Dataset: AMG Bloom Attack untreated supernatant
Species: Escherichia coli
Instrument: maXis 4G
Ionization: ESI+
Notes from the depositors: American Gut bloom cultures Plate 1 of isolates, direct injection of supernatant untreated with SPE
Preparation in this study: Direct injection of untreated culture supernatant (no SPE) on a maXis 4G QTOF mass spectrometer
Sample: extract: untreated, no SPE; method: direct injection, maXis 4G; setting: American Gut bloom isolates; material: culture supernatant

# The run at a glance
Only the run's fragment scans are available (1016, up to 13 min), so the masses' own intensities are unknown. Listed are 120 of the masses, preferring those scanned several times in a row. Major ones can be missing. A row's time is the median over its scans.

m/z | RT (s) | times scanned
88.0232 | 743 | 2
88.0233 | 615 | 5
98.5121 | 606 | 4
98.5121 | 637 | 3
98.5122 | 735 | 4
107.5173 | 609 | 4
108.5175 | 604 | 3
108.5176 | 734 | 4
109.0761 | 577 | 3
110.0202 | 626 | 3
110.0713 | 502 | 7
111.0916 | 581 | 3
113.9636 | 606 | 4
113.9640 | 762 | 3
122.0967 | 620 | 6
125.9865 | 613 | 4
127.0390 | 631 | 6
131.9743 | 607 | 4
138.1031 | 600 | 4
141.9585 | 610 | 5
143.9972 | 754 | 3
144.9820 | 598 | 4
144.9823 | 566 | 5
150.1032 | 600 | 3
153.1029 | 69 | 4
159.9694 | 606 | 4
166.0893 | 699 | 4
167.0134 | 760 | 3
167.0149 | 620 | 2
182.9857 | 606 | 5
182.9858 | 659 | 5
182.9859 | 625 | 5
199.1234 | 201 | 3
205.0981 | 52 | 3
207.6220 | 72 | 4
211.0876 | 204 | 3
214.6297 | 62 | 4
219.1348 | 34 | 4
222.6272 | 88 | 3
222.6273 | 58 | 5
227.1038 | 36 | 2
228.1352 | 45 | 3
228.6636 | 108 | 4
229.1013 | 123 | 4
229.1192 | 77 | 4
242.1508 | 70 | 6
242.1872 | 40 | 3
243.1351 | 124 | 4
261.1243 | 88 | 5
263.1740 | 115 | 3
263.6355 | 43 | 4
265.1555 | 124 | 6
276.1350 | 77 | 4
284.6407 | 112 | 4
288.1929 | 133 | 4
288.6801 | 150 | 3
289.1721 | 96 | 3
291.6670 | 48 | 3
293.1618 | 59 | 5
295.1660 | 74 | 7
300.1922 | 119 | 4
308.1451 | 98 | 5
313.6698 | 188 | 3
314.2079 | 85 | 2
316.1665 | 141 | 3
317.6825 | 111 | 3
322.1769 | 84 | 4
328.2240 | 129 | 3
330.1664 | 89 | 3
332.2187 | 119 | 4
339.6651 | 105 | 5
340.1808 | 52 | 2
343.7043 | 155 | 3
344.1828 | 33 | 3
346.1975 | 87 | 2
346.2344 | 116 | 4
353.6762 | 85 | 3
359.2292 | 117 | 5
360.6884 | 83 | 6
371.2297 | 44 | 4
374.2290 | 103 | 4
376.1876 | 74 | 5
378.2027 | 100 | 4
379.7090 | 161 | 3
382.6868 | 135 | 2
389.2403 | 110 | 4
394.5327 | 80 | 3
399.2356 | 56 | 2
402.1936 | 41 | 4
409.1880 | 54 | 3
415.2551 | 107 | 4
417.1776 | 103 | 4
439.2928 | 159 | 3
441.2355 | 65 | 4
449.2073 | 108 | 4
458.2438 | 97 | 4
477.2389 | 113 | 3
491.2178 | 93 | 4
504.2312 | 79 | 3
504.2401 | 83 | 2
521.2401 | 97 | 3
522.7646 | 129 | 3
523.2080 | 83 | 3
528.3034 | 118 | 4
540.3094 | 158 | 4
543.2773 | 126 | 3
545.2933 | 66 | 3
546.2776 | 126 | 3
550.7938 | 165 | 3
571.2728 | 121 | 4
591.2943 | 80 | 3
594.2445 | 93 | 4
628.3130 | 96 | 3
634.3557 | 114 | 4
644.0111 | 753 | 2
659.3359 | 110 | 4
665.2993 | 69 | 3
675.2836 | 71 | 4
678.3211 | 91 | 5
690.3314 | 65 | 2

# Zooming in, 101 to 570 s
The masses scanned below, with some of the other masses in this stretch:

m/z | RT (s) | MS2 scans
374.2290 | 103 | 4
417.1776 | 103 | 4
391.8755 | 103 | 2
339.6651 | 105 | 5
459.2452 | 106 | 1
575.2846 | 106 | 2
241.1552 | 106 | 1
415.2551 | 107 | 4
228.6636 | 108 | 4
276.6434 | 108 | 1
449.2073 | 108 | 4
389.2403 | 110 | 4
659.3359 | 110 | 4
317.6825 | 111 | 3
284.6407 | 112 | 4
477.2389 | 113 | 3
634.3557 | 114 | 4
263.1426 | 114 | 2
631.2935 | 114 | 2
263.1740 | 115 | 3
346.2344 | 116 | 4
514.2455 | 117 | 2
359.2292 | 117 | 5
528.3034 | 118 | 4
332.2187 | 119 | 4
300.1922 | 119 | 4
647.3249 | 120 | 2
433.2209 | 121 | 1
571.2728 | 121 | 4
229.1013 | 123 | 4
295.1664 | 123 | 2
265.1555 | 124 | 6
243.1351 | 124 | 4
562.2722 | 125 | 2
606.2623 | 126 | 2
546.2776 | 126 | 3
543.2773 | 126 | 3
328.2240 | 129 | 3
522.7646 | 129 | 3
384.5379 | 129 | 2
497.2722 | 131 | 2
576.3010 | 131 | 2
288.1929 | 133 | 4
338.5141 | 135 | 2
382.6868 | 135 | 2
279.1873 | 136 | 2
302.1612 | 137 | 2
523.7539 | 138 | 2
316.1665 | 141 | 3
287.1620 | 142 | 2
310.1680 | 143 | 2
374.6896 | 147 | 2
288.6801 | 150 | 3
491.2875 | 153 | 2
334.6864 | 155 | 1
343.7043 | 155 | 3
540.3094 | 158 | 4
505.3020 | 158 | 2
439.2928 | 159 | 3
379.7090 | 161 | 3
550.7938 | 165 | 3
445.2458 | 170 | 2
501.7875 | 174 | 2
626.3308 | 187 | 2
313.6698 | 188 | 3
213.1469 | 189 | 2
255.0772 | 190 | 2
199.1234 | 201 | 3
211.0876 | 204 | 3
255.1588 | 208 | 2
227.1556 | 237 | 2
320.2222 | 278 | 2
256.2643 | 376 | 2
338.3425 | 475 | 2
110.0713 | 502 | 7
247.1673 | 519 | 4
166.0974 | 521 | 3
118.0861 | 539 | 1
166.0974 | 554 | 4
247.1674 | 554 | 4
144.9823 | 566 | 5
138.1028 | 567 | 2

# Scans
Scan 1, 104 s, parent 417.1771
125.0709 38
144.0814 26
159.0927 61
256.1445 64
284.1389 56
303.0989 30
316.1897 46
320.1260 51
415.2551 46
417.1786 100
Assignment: Likely O=C(O)CC(NC(=O)C(Cc1c[nH]c2ccccc12)NC(=O)C1CCCN1)C(=O)O or a close isomer (C20H24N4O6, [M+H]+). (p = 0.78).
Fragment ions: 417.1786: C20H25N4O6+ precursor; 316.1897: C17H24N4O2+•; 303.0989: C15H15N2O5+; 284.1389: C16H18N3O2+; 256.1445: C15H18N3O+; 159.0927: C10H11N2+; 144.0814: C10H10N+; 125.0709: C6H9N2O+

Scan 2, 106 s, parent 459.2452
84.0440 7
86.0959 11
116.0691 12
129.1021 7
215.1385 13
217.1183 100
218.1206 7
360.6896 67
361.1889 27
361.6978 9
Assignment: C20H35N4O8+; most likely C20H34N4O8 as [M+H]+. No structure assigned. (p = 0.76).
Structure candidates for C20H34N4O8 [M+H]+, most likely first: CCC(C)C(NC(=O)C(N)CCC(=O)O)C(=O)N1CCCC1C(=O)NC(C(=O)O)C(C)O (in silico): 9%; CC(C)CC(NC(=O)C(N)CCC(=O)O)C(=O)N1CCCC1C(=O)NC(C(=O)O)C(C)O (in silico): 3%; something else: 88%
Fragment ions: 361.1889: C18H25N4O4+; 217.1183: C9H17N2O4+; 215.1385: C10H19N2O3+; 129.1021: C6H13N2O+; 86.0959: C5H12N+; 84.0440: C4H6NO+

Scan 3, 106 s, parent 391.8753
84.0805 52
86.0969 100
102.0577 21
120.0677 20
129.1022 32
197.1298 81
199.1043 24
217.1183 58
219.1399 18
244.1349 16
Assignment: Fragments with one fitting formula: 86.0969 C5H12N+, 84.0805 C5H10N+. Often a marker: 86.0969 (leucine or isoleucine immonium), 84.0805 (lysine or pipecolate immonium); isomers are possible.

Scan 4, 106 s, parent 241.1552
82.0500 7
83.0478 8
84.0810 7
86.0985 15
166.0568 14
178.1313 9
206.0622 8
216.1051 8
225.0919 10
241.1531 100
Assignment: Tentative composition C12H21N2O3+.

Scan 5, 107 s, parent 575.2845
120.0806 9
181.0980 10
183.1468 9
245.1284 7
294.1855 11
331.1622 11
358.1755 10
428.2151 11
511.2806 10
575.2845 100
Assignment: [M+H]+ of C27H38N6O8; a weak lead is NC(=O)CCC(NC(=O)C1CCCN1C(=O)C1CCCN1C(=O)C(N)Cc1ccccc1)C(=O)NC(CO)C(=O)O or something close to it. (p = 0.69). Likely class: Polypeptides. This scan alone may not settle the call.
Fragment ions: 428.2151: C18H30N5O7+; 358.1755: C19H24N3O4+; 331.1622: C13H23N4O6+; 294.1855: C20H24NO+; 245.1284: C14H17N2O2+; 181.0980: C9H13N2O2+; 120.0806: C8H10N+

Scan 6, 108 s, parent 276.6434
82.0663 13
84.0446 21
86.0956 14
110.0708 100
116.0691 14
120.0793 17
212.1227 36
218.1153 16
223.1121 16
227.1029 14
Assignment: Not annotated.

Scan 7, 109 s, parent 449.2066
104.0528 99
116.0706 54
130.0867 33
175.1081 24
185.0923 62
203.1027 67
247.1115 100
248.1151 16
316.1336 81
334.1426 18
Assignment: Likely CSCCC(NC(=O)C(NC(=O)C(N)C(C)O)C(C)O)C(=O)N1CCCC1C(=O)O or a close isomer (C18H32N4O7S, [M+H]+). (p = 0.78). Likely class: Carboxylic acids and derivatives.
Fragment ions: 334.1426: C13H24N3O5S+; 316.1336: C13H22N3O4S+; 247.1115: C10H19N2O3S+; 203.1027: C8H15N2O4+; 185.0923: C8H13N2O3+; 175.1081: C7H15N2O3+; 130.0867: C6H12NO2+; 116.0706: C5H10NO2+; 104.0528: C4H10NS+

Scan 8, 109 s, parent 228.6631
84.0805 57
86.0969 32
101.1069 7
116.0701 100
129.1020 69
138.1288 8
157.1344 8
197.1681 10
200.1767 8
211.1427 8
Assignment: No confident match or formula.

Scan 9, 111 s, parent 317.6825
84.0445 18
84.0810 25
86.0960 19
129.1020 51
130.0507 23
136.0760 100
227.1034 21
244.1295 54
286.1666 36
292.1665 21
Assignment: Fragments with one fitting formula: 86.0960 C5H12N+, 84.0810 C5H10N+, 84.0445 C4H6NO+. Often a marker: 86.0960 (leucine or isoleucine immonium), 84.0810 (lysine or pipecolate immonium), 84.0445 (glutamate or glutamine fragment); isomers are possible.

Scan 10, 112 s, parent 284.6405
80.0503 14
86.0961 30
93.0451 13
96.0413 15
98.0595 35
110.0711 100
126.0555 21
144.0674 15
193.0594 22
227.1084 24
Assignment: Fragments with one fitting formula: 80.0503 C5H6N+.

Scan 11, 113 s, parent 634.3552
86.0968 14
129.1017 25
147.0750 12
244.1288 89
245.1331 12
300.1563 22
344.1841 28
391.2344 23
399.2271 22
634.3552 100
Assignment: Tentative composition C30H48N7O8+. (p = 0.52).
Structure candidates for C30H47N7O8 [M+H]+, most likely first: CC(C)C(NC(=O)C(CCCCN)NC(=O)C(N)Cc1ccc(O)cc1)C(=O)N1CCCC1C(=O)NC(CCC(N)=O)C(=O)O (in silico): 13%; something else: 87%
Fragment ions: 634.3552: C30H48N7O8+ precursor; 399.2271: C23H31N2O4+; 244.1288: C10H18N3O4+; 129.1017: C6H13N2O+; 86.0968: C5H12N+

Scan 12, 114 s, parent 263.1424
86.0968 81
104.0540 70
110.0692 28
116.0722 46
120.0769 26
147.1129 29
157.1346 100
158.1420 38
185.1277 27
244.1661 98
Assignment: Fragments with one fitting formula: 157.1346 C8H17N2O+, 147.1129 C6H15N2O2+, 86.0968 C5H12N+. Often a marker: 86.0968 (leucine or isoleucine immonium); isomers are possible.

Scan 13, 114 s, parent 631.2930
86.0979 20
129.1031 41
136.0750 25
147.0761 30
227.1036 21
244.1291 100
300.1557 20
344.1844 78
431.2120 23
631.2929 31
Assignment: Tentative composition C26H43N6O12+. (p = 0.68).
Fragment ions: 631.2929: C26H43N6O12+ precursor; 300.1557: C13H22N3O5+; 244.1291: C10H18N3O4+; 147.0761: C5H11N2O3+; 136.0750: C8H10NO+; 129.1031: C6H13N2O+

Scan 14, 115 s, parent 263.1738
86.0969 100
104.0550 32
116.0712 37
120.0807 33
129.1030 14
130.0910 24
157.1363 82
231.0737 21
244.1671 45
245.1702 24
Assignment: Fragments with one fitting formula: 129.1030 C6H13N2O+, 120.0807 C8H10N+, 116.0712 C5H10NO2+, 86.0969 C5H12N+. Often a marker: 120.0807 (phenylalanine immonium), 86.0969 (leucine or isoleucine immonium); isomers are possible.

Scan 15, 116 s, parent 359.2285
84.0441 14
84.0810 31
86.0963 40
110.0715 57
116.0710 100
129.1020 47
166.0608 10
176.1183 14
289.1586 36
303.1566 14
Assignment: C16H31N4O5+; most likely C16H30N4O5 as [M+H]+. No structure assigned. This scan alone may not settle the call. (p = 0.82).
Fragment ions: 176.1183: C10H14N3+; 166.0608: C7H8N3O2+; 129.1020: C6H13N2O+; 116.0710: C5H10NO2+; 110.0715: C5H8N3+; 86.0963: C5H12N+; 84.0810: C5H10N+; 84.0441: C4H6NO+

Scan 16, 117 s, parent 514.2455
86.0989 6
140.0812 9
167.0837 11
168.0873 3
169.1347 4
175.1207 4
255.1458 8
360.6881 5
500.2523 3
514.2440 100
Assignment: C21H36N7O6S+; most likely C21H35N7O6S as [M+H]+. No structure assigned. This scan alone may not settle the call. (p = 0.73).
Fragment ions: 514.2440: C21H36N7O6S+ precursor; 255.1458: C11H19N4O3+; 169.1347: C9H17N2O+; 140.0812: C6H10N3O+

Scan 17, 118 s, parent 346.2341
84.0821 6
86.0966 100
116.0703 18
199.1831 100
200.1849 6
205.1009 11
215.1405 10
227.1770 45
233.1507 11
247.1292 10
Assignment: Tentative composition C16H32N3O5+. This scan alone may not settle the call. (p = 0.89).
Structure candidates for C16H31N3O5 [M+H]+, most likely first: Ile-Ile-Thr, CCC(C)C(N)C(=O)NC(C(=O)NC(C(=O)O)C(C)O)C(C)CC: 11%; Leu-Ile-Thr, CCC(C)C(NC(=O)C(N)CC(C)C)C(=O)NC(C(=O)O)C(C)O: 5%; Leu-Leu-Thr, CC(C)CC(N)C(=O)NC(CC(C)C)C(=O)NC(C(=O)O)C(C)O: 5%; CCC(C)C(N)C(=O)NC(C(=O)NC(CCO)C(=O)O)C(C)CC (in silico): 3%; something else: 76%
Fragment ions: 247.1292: C10H19N2O5+; 233.1507: C10H21N2O4+; 227.1770: C12H23N2O2+; 215.1405: C10H19N2O3+; 116.0703: C5H10NO2+; 86.0966: C5H12N+

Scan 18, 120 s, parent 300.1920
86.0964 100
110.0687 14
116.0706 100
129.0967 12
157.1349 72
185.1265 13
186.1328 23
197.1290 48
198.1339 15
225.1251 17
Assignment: Tentative composition C14H26N3O4+. (p = 0.60).
Structure candidates for C14H25N3O4 [M+H]+, most likely first: Leu-Ala-Pro, CC(C)CC(N)C(=O)NC(C)C(=O)N1CCCC1C(=O)O: 18%; Ala-Ile-Pro, CCC(C)C(NC(=O)C(C)N)C(=O)N1CCCC1C(=O)O: 12%; Ile-Ala-Pro, CCC(C)C(N)C(=O)NC(C)C(=O)N1CCCC1C(=O)O: 10%; Ala-Leu-Pro, CC(C)CC(NC(=O)C(C)N)C(=O)N1CCCC1C(=O)O: 7%; something else: 53%
Fragment ions: 197.1290: C10H17N2O2+; 116.0706: C5H10NO2+; 86.0964: C5H12N+

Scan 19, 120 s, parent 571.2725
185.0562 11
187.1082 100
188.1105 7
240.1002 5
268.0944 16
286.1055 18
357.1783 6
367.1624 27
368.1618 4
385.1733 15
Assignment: C24H39N6O10+; most likely C24H38N6O10 as [M+H]+. No structure assigned. (p = 0.81).
Fragment ions: 385.1733: C16H25N4O7+; 357.1783: C15H25N4O6+; 187.1082: C8H15N2O3+

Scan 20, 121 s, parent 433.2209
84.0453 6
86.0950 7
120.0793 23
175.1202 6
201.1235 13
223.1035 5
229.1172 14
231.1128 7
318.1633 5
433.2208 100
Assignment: C20H29N6O5+; most likely C20H28N6O5 as [M+H]+. No structure assigned. (p = 0.75).
Structure candidates for C20H28N6O5 [M+H]+, most likely first: PyroGlu-Phe-Arg, NC(N)=NCCCC(NC(=O)C(Cc1ccccc1)NC(=O)C1CCC(=O)N1)C(=O)O: 38%; NCCC(NC(=O)CNC(=O)C(Cc1ccccc1)NC(=O)C1CCC(=O)N1)C(N)=O (in silico): 3%; something else: 59%
Fragment ions: 433.2208: C20H29N6O5+ precursor; 318.1633: C11H22N6O5+•; 231.1128: C13H15N2O2+; 223.1035: C6H15N4O5+; 201.1235: C9H17N2O3+; 84.0453: C4H6NO+

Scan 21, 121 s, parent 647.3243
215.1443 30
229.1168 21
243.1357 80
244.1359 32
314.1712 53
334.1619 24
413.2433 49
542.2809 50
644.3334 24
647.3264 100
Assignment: C27H47N6O12+; most likely C27H46N6O12 as [M+H]+. No structure assigned. (p = 0.92). Likely class: Carboxylic acids and derivatives. This scan alone may not settle the call.
Fragment ions: 647.3264: C27H47N6O12+ precursor; 542.2809: C24H40N5O9+; 413.2433: C24H33N2O4+; 334.1619: C13H24N3O7+; 314.1712: C14H24N3O5+; 229.1168: C8H15N5O3+•; 215.1443: C15H19O+

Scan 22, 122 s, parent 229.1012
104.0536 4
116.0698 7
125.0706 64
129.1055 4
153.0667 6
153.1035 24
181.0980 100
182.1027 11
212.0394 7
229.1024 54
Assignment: [M+H]+ of C10H16N2O2S; a weak lead is cyclo(methionylpropyl), CSCCC1NC(=O)C2CCCN2C1=O or something close to it. (p = 0.57).
Fragment ions: 229.1024: C10H17N2O2S+ precursor; 181.0980: C9H13N2O2+; 153.0667: C7H9N2O2+; 125.0706: C6H9N2O+; 116.0698: C5H10NO2+

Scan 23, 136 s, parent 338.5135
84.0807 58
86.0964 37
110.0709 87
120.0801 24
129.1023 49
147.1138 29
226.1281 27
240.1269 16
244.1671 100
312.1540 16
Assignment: Fragments with one fitting formula: 110.0709 C5H8N3+, 86.0964 C5H12N+, 84.0807 C5H10N+. Often a marker: 110.0709 (histidine immonium), 86.0964 (leucine or isoleucine immonium), 84.0807 (lysine or pipecolate immonium); isomers are possible.

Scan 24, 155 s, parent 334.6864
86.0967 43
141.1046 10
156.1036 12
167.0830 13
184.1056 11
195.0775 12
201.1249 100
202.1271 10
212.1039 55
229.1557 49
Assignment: Fragments with one fitting formula: 86.0967 C5H12N+. Often a marker: 86.0967 (leucine or isoleucine immonium); isomers are possible.

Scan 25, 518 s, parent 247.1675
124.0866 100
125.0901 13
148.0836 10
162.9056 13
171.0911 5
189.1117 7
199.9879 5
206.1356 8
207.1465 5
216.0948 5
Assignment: Tentative composition C12H19N6+. This scan alone may not settle the call. (p = 0.90).
Fragment ions: 124.0866: C6H10N3+

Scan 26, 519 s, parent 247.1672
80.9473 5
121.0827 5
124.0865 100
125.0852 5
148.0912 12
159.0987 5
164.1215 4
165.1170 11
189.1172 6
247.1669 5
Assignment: Tentative composition C12H19N6+. This scan alone may not settle the call. (p = 0.90).
Fragment ions: 247.1669: C12H19N6+ precursor; 124.0865: C6H10N3+

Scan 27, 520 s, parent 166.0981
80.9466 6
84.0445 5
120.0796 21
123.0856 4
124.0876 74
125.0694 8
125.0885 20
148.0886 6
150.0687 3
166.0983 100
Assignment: C8H12N3O+; most likely C8H11N3O as [M+H]+. No structure assigned. This scan alone may not settle the call. (p = 0.92).
Structure candidates for C8H11N3O [M+H]+, most likely first: N-(2,5-dimethylpyrimidin-4-yl)acetamide, CC(=O)Nc1nc(C)ncc1C (in silico): 7%; N-(4,6-dimethylpyrimidin-2-yl)acetamide, CC(=O)Nc1nc(C)cc(C)n1: 3%; something else: 90%
Fragment ions: 166.0983: C8H12N3O+ precursor; 124.0876: C6H10N3+; 84.0445: C4H6NO+

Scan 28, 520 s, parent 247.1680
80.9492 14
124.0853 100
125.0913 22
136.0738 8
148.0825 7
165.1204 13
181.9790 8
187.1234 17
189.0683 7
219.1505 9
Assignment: Tentative composition C12H19N6+. This scan alone may not settle the call. Some main peaks are unassigned, so the spectrum may be mixed.

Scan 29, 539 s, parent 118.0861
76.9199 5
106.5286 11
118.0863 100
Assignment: Tentative composition C5H12NO2+. This scan alone may not settle the call.

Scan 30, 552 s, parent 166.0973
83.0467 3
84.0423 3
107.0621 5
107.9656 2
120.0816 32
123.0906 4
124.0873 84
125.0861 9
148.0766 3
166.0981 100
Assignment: C8H12N3O+; most likely C8H11N3O as [M+H]+. No structure assigned. This scan alone may not settle the call. (p = 0.84).
Fragment ions: 166.0981: C8H12N3O+ precursor; 124.0873: C6H10N3+

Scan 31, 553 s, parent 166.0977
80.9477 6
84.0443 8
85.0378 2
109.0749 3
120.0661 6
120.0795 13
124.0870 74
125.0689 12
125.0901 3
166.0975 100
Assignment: C8H12N3O+; most likely C8H11N3O as [M+H]+. No structure assigned. This scan alone may not settle the call. (p = 0.88).
Structure candidates for C8H11N3O [M+H]+, most likely first: N-(2,4-diaminophenyl)acetamide, CC(=O)Nc1ccc(N)cc1N: 10%; something else: 90%
Fragment ions: 166.0975: C8H12N3O+ precursor; 124.0870: C6H10N3+; 84.0443: C4H6NO+

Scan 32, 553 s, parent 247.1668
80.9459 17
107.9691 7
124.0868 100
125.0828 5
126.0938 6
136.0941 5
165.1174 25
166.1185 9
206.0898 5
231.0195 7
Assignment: The ion is C12H19N6+. This scan alone may not settle the call. (p = 0.90).
Fragment ions: 125.0828: C5H9N4+; 124.0868: C6H10N3+

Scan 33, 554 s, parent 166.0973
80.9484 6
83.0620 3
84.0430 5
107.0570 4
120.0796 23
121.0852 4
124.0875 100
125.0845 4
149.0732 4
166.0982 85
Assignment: C8H12N3O+; most likely C8H11N3O as [M+H]+. No structure assigned. This scan alone may not settle the call. (p = 0.90).
Structure candidates for C8H11N3O [M+H]+, most likely first: N-(2,5-dimethylpyrimidin-4-yl)acetamide, CC(=O)Nc1nc(C)ncc1C (in silico): 7%; N-(4,6-dimethylpyrimidin-2-yl)acetamide, CC(=O)Nc1nc(C)cc(C)n1: 3%; something else: 90%
Fragment ions: 166.0982: C8H12N3O+ precursor; 124.0875: C6H10N3+

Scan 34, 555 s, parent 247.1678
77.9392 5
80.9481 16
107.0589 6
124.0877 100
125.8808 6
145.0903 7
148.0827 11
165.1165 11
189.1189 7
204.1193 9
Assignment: The ion is C12H19N6+. This scan alone may not settle the call. (p = 0.90).
Fragment ions: 124.0877: C6H10N3+

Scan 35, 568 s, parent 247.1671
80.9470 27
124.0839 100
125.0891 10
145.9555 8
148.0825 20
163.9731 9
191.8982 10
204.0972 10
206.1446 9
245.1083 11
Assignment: Tentative composition C12H19N6+. This scan alone may not settle the call. Some main peaks are unassigned, so the spectrum may be mixed.

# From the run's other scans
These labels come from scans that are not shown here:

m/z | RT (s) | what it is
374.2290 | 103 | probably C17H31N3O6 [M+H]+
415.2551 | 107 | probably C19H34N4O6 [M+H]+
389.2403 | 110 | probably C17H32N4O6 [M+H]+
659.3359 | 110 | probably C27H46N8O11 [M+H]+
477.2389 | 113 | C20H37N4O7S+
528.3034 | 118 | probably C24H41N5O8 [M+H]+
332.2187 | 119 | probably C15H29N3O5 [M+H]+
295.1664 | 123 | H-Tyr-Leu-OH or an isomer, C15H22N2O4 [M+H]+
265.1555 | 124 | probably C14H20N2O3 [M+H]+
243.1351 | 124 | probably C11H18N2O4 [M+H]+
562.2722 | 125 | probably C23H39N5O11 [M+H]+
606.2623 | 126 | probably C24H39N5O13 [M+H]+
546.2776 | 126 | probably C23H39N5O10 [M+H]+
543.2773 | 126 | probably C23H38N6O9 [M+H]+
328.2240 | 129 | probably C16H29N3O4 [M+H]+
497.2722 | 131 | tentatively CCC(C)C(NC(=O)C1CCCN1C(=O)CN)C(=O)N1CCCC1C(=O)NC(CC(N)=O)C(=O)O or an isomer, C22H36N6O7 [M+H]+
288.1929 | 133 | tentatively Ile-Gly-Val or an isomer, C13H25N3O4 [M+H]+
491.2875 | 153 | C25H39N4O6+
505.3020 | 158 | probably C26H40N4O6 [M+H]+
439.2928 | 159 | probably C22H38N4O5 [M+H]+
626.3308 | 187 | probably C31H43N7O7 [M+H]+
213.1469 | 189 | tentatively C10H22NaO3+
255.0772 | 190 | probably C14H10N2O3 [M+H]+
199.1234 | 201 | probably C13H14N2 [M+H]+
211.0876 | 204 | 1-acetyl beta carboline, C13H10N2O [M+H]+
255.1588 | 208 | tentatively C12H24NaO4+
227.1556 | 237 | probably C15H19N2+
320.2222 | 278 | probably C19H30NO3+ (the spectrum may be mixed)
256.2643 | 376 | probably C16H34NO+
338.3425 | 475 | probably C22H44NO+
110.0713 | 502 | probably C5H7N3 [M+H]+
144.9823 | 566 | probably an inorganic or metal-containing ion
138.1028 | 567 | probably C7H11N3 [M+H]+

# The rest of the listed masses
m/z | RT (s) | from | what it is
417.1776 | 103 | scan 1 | likely O=C(O)CC(NC(=O)C(Cc1c[nH]c2ccccc12)NC(=O)C1CCCN1)C(=O)O or an isomer, C20H24N4O6 [M+H]+
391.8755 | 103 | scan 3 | unassigned
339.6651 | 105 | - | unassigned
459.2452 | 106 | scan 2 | probably C20H34N4O8 [M+H]+
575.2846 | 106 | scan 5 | tentatively NC(=O)CCC(NC(=O)C1CCCN1C(=O)C1CCCN1C(=O)C(N)Cc1ccccc1)C(=O)NC(CO)C(=O)O or an isomer, C27H38N6O8 [M+H]+
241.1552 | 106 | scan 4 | tentatively C12H21N2O3+
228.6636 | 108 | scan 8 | unassigned
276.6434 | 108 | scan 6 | unassigned
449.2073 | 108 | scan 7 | likely CSCCC(NC(=O)C(NC(=O)C(N)C(C)O)C(C)O)C(=O)N1CCCC1C(=O)O or an isomer, C18H32N4O7S [M+H]+
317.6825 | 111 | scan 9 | unassigned
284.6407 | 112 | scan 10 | unassigned
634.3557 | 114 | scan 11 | tentatively C30H48N7O8+
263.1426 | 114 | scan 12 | unassigned
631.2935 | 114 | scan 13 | tentatively C26H43N6O12+
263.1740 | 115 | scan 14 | unassigned
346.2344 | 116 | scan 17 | tentatively C16H32N3O5+
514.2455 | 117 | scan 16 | probably C21H35N7O6S [M+H]+
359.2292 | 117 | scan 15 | probably C16H30N4O5 [M+H]+
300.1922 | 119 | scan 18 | tentatively C14H26N3O4+
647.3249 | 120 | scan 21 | probably C27H46N6O12 [M+H]+
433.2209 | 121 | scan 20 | probably C20H28N6O5 [M+H]+
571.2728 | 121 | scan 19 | probably C24H38N6O10 [M+H]+
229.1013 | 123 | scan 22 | tentatively cyclo(methionylpropyl) or an isomer, C10H16N2O2S [M+H]+
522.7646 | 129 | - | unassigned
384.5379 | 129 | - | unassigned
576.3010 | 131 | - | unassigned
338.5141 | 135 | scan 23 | unassigned
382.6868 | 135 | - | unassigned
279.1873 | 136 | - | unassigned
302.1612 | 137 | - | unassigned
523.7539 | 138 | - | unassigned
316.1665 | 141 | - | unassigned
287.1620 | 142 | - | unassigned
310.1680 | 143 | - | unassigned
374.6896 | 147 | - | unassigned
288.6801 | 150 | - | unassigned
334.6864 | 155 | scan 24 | unassigned
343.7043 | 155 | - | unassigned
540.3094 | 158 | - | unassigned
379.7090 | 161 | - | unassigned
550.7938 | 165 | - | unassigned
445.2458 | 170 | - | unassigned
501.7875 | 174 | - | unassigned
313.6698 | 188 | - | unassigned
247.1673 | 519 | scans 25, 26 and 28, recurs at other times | tentatively C12H19N6+ (perhaps background, or a peak's tail)
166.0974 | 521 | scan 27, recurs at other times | probably C8H11N3O [M+H]+ (perhaps background, or a peak's tail)
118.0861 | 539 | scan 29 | tentatively C5H12NO2+
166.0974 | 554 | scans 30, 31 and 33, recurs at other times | probably C8H11N3O [M+H]+ (perhaps background, or a peak's tail)
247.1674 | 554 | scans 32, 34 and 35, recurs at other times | probably C12H19N6+ (perhaps background, or a peak's tail)